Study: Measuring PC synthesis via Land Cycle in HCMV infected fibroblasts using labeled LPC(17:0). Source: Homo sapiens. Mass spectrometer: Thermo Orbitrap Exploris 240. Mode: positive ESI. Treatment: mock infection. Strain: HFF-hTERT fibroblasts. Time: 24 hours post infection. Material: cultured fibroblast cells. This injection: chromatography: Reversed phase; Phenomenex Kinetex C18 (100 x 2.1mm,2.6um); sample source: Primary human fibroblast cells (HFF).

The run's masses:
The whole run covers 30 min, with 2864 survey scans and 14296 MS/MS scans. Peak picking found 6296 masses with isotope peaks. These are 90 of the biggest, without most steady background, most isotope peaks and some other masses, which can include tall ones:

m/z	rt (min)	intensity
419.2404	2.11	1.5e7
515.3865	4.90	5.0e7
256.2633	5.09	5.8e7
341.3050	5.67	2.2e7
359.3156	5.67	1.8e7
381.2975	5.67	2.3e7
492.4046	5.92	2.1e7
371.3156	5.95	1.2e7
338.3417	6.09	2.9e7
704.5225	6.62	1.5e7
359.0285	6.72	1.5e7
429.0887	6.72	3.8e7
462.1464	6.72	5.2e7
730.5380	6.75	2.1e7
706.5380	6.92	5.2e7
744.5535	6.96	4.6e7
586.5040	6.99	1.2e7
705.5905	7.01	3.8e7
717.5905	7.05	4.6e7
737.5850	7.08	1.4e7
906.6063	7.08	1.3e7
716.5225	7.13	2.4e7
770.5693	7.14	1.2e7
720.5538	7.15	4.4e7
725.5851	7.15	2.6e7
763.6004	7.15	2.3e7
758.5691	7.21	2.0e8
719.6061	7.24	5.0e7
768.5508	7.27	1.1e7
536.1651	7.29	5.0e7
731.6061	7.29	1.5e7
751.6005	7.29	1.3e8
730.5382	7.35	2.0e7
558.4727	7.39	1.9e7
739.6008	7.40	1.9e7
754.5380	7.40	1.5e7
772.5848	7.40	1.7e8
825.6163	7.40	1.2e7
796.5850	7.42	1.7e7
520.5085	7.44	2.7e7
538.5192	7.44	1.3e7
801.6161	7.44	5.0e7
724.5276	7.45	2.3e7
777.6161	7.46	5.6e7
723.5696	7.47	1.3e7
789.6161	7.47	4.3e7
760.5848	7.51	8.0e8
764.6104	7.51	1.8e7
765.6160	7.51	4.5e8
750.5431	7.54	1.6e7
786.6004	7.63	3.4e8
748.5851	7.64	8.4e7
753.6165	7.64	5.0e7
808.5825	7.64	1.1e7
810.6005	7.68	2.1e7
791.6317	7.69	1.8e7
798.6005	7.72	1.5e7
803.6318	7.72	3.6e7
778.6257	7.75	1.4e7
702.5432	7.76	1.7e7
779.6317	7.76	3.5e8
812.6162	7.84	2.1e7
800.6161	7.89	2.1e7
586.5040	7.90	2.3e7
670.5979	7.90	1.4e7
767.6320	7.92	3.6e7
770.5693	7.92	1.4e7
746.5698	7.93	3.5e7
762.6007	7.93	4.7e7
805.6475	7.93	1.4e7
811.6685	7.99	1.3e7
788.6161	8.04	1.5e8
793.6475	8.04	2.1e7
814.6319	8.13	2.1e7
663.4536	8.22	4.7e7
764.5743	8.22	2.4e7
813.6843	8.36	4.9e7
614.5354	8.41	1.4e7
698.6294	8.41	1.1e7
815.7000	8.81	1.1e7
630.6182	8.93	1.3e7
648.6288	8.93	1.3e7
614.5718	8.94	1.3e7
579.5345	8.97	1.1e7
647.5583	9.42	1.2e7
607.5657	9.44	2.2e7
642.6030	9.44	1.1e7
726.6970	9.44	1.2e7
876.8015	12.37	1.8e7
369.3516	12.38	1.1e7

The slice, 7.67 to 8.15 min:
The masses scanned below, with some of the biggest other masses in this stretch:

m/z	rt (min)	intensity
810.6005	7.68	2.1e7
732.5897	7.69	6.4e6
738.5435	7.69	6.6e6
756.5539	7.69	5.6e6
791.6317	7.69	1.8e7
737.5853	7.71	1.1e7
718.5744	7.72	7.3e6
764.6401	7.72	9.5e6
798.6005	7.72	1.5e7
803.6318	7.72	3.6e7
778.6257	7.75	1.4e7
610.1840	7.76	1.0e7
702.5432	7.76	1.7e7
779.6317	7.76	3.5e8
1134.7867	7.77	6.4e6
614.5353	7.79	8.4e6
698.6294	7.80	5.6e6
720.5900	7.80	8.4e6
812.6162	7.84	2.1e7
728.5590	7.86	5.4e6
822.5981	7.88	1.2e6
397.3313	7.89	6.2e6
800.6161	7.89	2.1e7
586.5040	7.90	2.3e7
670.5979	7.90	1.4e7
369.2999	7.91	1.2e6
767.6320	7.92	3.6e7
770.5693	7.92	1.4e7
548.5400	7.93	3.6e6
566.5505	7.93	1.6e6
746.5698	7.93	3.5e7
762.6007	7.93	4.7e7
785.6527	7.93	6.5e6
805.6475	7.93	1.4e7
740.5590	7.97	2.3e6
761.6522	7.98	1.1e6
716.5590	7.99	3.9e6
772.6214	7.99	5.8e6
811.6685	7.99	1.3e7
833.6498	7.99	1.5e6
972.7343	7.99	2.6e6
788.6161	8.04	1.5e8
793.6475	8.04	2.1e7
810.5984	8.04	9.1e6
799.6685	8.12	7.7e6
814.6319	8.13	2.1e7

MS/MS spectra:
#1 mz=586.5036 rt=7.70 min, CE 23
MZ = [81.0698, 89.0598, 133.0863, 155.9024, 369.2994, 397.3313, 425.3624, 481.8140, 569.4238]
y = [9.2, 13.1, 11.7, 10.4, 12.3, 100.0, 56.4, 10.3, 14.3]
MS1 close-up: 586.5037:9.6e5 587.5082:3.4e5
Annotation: Tentative composition C34H68NO6+.
Peak formulas, by exact mass: 81.0698 C6H9+; 369.2994 C22H41O4+; 397.3313 C24H45O4+ loss of C10H23NO2; 425.3624 C26H49O4+ loss of C8H19NO2

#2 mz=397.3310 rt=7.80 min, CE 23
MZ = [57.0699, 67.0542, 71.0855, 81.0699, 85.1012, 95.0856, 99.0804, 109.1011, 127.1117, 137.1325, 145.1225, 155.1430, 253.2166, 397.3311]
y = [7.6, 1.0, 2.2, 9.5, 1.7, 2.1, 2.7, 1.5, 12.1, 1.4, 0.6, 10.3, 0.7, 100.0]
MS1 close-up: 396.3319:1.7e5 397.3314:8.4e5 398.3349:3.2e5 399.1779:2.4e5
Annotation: Elutes with scan 1, which has this ion among its fragments, so it may be a piece formed before the scan. From this scan alone: The ion is C24H45O4+.
Peak formulas, by exact mass: 57.0699 C4H9+; 67.0542 C5H7+; 71.0855 C5H11+; 81.0699 C6H9+; 85.1012 C6H13+; 95.0856 C7H11+; 99.0804 C6H11O+; 109.1011 C8H13+; 127.1117 C8H15O+; 137.1325 C10H17+; 145.1225 C8H17O2+; 155.1430 C10H19O+; 253.2166 C16H29O2+ loss of C8H16O2; 397.3311 precursor

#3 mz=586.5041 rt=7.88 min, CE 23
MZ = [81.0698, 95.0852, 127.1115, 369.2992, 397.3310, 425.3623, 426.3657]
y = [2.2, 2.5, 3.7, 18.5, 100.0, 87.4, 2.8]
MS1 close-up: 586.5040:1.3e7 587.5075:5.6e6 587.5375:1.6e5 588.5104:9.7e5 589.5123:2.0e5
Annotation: Ion C34H68NO6+, likely [M+NH4]+ of C34H64O6; structure open.
Peak formulas, by exact mass: 369.2992 C22H41O4+; 397.3310 C24H45O4+ loss of C10H23NO2; 425.3623 C26H49O4+ loss of C8H19NO2

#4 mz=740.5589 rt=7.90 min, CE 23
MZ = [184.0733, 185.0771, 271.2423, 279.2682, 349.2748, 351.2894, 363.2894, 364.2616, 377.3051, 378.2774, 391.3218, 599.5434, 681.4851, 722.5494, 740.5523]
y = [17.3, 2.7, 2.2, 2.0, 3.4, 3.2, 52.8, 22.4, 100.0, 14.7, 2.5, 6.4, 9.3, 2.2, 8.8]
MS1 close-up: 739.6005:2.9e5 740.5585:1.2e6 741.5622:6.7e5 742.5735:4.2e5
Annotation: The ion is C42H79NO7P+. Likely class: Glycerophospholipids.
Peak formulas, by exact mass: 184.0733 C5H15NO4P+; 363.2894 C23H39O3+; 364.2616 C18H39NO4P+; 377.3051 C24H41O3+; 378.2774 C19H41NO4P+; 681.4851 C39H70O7P+ loss of C3H9N; 740.5523 precursor

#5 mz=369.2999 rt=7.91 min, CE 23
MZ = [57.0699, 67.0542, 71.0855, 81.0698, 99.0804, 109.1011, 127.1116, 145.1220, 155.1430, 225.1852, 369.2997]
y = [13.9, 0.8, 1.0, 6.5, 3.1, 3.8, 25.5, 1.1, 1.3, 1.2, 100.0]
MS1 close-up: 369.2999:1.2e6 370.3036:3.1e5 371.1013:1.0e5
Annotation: The ion is C22H41O4+.
Peak formulas, by exact mass: 57.0699 C4H9+; 81.0698 C6H9+; 99.0804 C6H11O+; 109.1011 C8H13+; 127.1116 C8H15O+; 145.1220 C8H17O2+; 155.1430 C10H19O+; 225.1852 C14H25O2+ loss of C8H16O2; 369.2997 precursor

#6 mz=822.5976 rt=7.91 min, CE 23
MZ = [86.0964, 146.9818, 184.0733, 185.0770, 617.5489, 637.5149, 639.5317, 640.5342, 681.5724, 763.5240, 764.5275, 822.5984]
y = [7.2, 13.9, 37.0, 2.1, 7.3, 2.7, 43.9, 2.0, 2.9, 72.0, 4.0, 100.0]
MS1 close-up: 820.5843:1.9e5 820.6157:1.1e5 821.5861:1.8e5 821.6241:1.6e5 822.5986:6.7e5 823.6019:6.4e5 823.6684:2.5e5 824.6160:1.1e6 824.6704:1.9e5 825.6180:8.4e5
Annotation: Tentative composition C45H86NNaO8P+.
Peak formulas, by exact mass: 86.0964 C5H12N+; 146.9818 C2H5NaO4P+; 763.5240 C42H77NaO8P+ loss of C3H9N; 822.5984 precursor

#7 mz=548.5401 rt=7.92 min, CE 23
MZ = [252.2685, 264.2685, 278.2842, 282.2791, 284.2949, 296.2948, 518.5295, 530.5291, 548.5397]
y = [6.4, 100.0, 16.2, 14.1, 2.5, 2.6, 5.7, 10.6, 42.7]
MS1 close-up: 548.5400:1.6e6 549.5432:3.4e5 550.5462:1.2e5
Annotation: The ion is C36H70NO2+. Likely class: Sphingolipids.
Peak formulas, by exact mass: 252.2685 C17H34N+; 264.2685 C18H34N+; 278.2842 C19H36N+; 282.2791 C18H36NO+; 518.5295 C35H68NO+ loss of CH2O; 530.5291 C36H68NO+ loss of H2O; 548.5397 precursor

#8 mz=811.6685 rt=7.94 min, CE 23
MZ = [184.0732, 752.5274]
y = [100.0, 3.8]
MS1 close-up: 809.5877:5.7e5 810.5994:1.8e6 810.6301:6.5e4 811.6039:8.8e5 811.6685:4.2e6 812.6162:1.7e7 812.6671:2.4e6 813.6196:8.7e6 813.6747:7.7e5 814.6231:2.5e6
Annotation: SM 42:3;O2, C47H91N2O6P, [M+H]+; sphingomyelin by its class-specific fragments.
Peak formulas, by exact mass: 184.0732 C5H15NO4P+

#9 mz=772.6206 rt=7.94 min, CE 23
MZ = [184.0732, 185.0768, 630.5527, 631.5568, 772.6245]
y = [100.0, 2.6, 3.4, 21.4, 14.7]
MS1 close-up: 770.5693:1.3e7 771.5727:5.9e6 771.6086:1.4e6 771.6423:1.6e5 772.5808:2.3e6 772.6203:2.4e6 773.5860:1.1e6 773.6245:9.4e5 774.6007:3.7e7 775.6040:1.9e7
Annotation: Level 3: PC O-36:2 | C44H86NO7P | [M+H]+. Only the total of carbons and double bonds is known.
Peak formulas, by exact mass: 184.0732 C5H15NO4P+; 772.6245 precursor

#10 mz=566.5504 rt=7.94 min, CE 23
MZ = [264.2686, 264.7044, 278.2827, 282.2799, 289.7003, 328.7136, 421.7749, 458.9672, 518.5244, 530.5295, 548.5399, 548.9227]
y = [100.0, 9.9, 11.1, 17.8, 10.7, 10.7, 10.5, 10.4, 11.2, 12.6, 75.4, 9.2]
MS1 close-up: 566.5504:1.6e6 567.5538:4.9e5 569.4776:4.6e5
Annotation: [M+H]+ of Cer 18:1;O2/18:0, C36H71NO3 (rule-based lipid annotation).
Peak formulas, by exact mass: 264.2686 C18H34N+; 282.2799 C18H36NO+; 530.5295 C36H68NO+ loss of 2 H2O; 548.5399 C36H70NO2+ loss of H2O

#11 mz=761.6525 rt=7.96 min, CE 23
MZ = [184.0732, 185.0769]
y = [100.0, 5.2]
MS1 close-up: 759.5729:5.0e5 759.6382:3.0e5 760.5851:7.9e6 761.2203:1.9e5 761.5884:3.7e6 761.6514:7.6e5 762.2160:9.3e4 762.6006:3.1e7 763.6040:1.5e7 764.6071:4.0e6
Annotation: Lipid SM 38:0;O2 (C43H89N2O6P, [M+H]+); chains and positions are not fixed.
Peak formulas, by exact mass: 184.0732 C5H15NO4P+

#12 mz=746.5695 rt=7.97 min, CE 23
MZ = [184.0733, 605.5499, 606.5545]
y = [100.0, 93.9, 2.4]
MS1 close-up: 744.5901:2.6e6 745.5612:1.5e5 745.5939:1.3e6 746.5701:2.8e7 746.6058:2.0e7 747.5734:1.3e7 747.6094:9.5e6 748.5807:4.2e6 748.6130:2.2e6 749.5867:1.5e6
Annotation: The ion is C41H81NO8P+.
Peak formulas, by exact mass: 184.0733 C5H15NO4P+; 605.5499 C39H73O4+ loss of C2H8NO4P

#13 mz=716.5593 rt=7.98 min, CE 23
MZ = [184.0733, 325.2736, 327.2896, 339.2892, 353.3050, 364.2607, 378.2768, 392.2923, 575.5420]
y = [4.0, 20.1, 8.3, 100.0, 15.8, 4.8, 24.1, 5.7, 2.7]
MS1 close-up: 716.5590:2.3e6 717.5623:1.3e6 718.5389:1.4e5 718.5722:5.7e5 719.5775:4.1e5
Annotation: Ion C40H79NO7P+, likely [M+H]+ of C40H78NO7P; structure open.
Peak formulas, by exact mass: 184.0733 C5H15NO4P+; 325.2736 C20H37O3+; 327.2896 C20H39O3+; 339.2892 C21H39O3+; 353.3050 C22H41O3+; 364.2607 C18H39NO4P+; 378.2768 C19H41NO4P+; 392.2923 C20H43NO4P+

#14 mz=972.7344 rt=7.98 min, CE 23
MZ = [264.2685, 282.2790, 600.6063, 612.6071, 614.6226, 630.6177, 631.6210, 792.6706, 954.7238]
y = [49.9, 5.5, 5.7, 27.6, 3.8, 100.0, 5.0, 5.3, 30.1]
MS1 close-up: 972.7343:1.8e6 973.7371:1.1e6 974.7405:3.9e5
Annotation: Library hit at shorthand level: Hex2Cer 18:1;O2/24:1 | C54H101NO13 | [M+H]+.
Peak formulas, by exact mass: 264.2685 C18H34N+; 282.2790 C18H36NO+; 600.6063 C41H78NO+; 612.6071 C42H78NO+; 630.6177 C42H80NO2+; 954.7238 C54H100NO12+ loss of H2O

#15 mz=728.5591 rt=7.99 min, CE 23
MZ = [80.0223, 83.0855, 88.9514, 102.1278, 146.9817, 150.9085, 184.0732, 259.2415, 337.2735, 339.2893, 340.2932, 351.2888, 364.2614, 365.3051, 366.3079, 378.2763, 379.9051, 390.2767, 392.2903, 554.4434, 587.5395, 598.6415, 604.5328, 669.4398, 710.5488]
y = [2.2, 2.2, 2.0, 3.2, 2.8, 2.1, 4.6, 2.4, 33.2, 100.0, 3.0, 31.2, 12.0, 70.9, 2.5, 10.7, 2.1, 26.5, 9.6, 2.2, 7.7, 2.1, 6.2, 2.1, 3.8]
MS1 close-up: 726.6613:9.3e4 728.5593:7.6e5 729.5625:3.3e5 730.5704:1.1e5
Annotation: Ion C41H79NO7P+, likely [M+H]+ of C41H78NO7P; structure open.
Peak formulas, by exact mass: 184.0732 C5H15NO4P+; 337.2735 C21H37O3+; 339.2893 C21H39O3+; 351.2888 C22H39O3+; 364.2614 C18H39NO4P+; 365.3051 C23H41O3+; 378.2763 C19H41NO4P+; 390.2767 C20H41NO4P+; 587.5395 C39H71O3+ loss of C2H8NO4P

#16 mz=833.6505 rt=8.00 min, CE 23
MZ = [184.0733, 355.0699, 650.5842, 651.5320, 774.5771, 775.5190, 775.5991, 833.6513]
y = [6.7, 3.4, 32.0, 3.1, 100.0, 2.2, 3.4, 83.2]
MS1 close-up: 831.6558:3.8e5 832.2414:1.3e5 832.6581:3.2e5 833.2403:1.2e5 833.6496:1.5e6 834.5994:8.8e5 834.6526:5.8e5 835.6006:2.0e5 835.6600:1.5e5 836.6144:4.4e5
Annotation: Comes out with scan 8, and the two masses fit one molecule, C47H91N2O6P, as [M+H]+ there and [M+Na]+ here. That would make the ion C47H91N2NaO6P+.
Peak formulas, by exact mass: 774.5771 C44H82NNaO6P+ loss of C3H9N; 833.6513 precursor

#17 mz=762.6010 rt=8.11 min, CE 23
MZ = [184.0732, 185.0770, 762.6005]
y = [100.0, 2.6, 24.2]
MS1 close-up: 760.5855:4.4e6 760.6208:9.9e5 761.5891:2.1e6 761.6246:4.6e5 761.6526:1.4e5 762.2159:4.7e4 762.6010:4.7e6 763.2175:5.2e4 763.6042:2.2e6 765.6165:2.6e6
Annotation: PC 34:0, C42H84NO8P, [M+H]+; phosphatidylcholine by its class-specific fragments. Only the total of carbons and double bonds is known.
Peak formulas, by exact mass: 184.0732 C5H15NO4P+; 762.6005 precursor

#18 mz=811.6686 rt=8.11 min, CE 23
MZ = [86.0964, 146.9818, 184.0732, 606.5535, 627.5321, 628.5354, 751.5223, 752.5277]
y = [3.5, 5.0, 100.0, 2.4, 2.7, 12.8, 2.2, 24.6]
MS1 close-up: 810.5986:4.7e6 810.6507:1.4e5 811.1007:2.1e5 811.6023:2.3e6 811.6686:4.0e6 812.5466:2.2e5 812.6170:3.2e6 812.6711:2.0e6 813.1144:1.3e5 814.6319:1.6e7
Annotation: Lipid SM 42:3;O2 (C47H91N2O6P, [M+H]+); chains and positions are not fixed.
Peak formulas, by exact mass: 184.0732 C5H15NO4P+

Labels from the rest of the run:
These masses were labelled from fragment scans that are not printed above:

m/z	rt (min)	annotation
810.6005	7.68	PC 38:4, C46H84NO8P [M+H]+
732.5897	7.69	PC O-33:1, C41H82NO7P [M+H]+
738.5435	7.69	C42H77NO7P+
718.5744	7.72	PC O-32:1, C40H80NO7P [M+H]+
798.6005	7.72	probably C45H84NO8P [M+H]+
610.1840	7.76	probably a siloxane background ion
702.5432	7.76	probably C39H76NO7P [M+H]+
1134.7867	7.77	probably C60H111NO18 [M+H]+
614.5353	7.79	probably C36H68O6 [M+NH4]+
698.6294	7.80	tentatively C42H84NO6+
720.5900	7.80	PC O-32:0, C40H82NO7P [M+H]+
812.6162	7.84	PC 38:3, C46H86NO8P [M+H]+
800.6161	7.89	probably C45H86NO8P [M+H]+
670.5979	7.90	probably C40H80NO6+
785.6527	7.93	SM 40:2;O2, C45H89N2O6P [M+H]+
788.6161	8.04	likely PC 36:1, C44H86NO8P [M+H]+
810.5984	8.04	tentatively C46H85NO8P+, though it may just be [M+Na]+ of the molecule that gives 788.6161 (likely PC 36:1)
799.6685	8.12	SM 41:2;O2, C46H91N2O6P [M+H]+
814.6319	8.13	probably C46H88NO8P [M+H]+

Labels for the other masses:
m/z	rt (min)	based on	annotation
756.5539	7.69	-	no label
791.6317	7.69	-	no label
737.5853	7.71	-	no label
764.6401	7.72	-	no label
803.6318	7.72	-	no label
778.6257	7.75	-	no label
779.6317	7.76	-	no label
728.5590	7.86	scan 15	probably C41H78NO7P [M+H]+
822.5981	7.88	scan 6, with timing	probably [M+Na]+ of the molecule that gives 800.6161 (C45H86NO8P)
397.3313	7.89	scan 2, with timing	C24H45O4+, probably an in-source fragment of the molecule that gives 586.5040 (C34H64O6)
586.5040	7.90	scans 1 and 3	probably C34H64O6 [M+NH4]+
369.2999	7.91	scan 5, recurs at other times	C22H41O4+ (perhaps background, or a peak's tail)
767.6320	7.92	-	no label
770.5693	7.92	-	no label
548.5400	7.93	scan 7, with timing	probably [M+H-H2O]+ of the molecule that gives 566.5505 (Cer 18:1;O2/18:0)
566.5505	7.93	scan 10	Cer 18:1;O2/18:0, C36H71NO3 [M+H]+
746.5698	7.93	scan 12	C41H81NO8P+
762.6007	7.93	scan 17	PC 34:0, C42H84NO8P [M+H]+
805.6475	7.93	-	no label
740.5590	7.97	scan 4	C42H79NO7P+
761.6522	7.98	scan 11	SM 38:0;O2, C43H89N2O6P [M+H]+
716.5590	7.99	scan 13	probably C40H78NO7P [M+H]+
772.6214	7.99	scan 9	PC O-36:2, C44H86NO7P [M+H]+
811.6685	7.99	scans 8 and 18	SM 42:3;O2, C47H91N2O6P [M+H]+
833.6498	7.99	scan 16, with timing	probably [M+Na]+ of the molecule that gives 811.6685 (SM 42:3;O2)
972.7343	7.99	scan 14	putatively Hex2Cer 18:1;O2/24:1, C54H101NO13 [M+H]+
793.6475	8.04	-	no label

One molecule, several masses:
- At 7.89 min, 2 masses probably come from one molecule, C45H86NO8P: 800.6161 [M+H]+ and 822.5981 [M+Na]+.
- At 7.90 min, 2 masses probably come from one molecule, C34H64O6: 586.5040 [M+NH4]+ and 397.3313 fragment.
- At 7.93 min, 2 masses probably come from one molecule, Cer 18:1;O2/18:0 (C36H71NO3): 566.5505 [M+H]+ and 548.5400 [M+H-H2O]+.
- At 7.99 min, 2 masses probably come from one molecule, SM 42:3;O2 (C47H91N2O6P): 811.6685 [M+H]+ and 833.6498 [M+Na]+.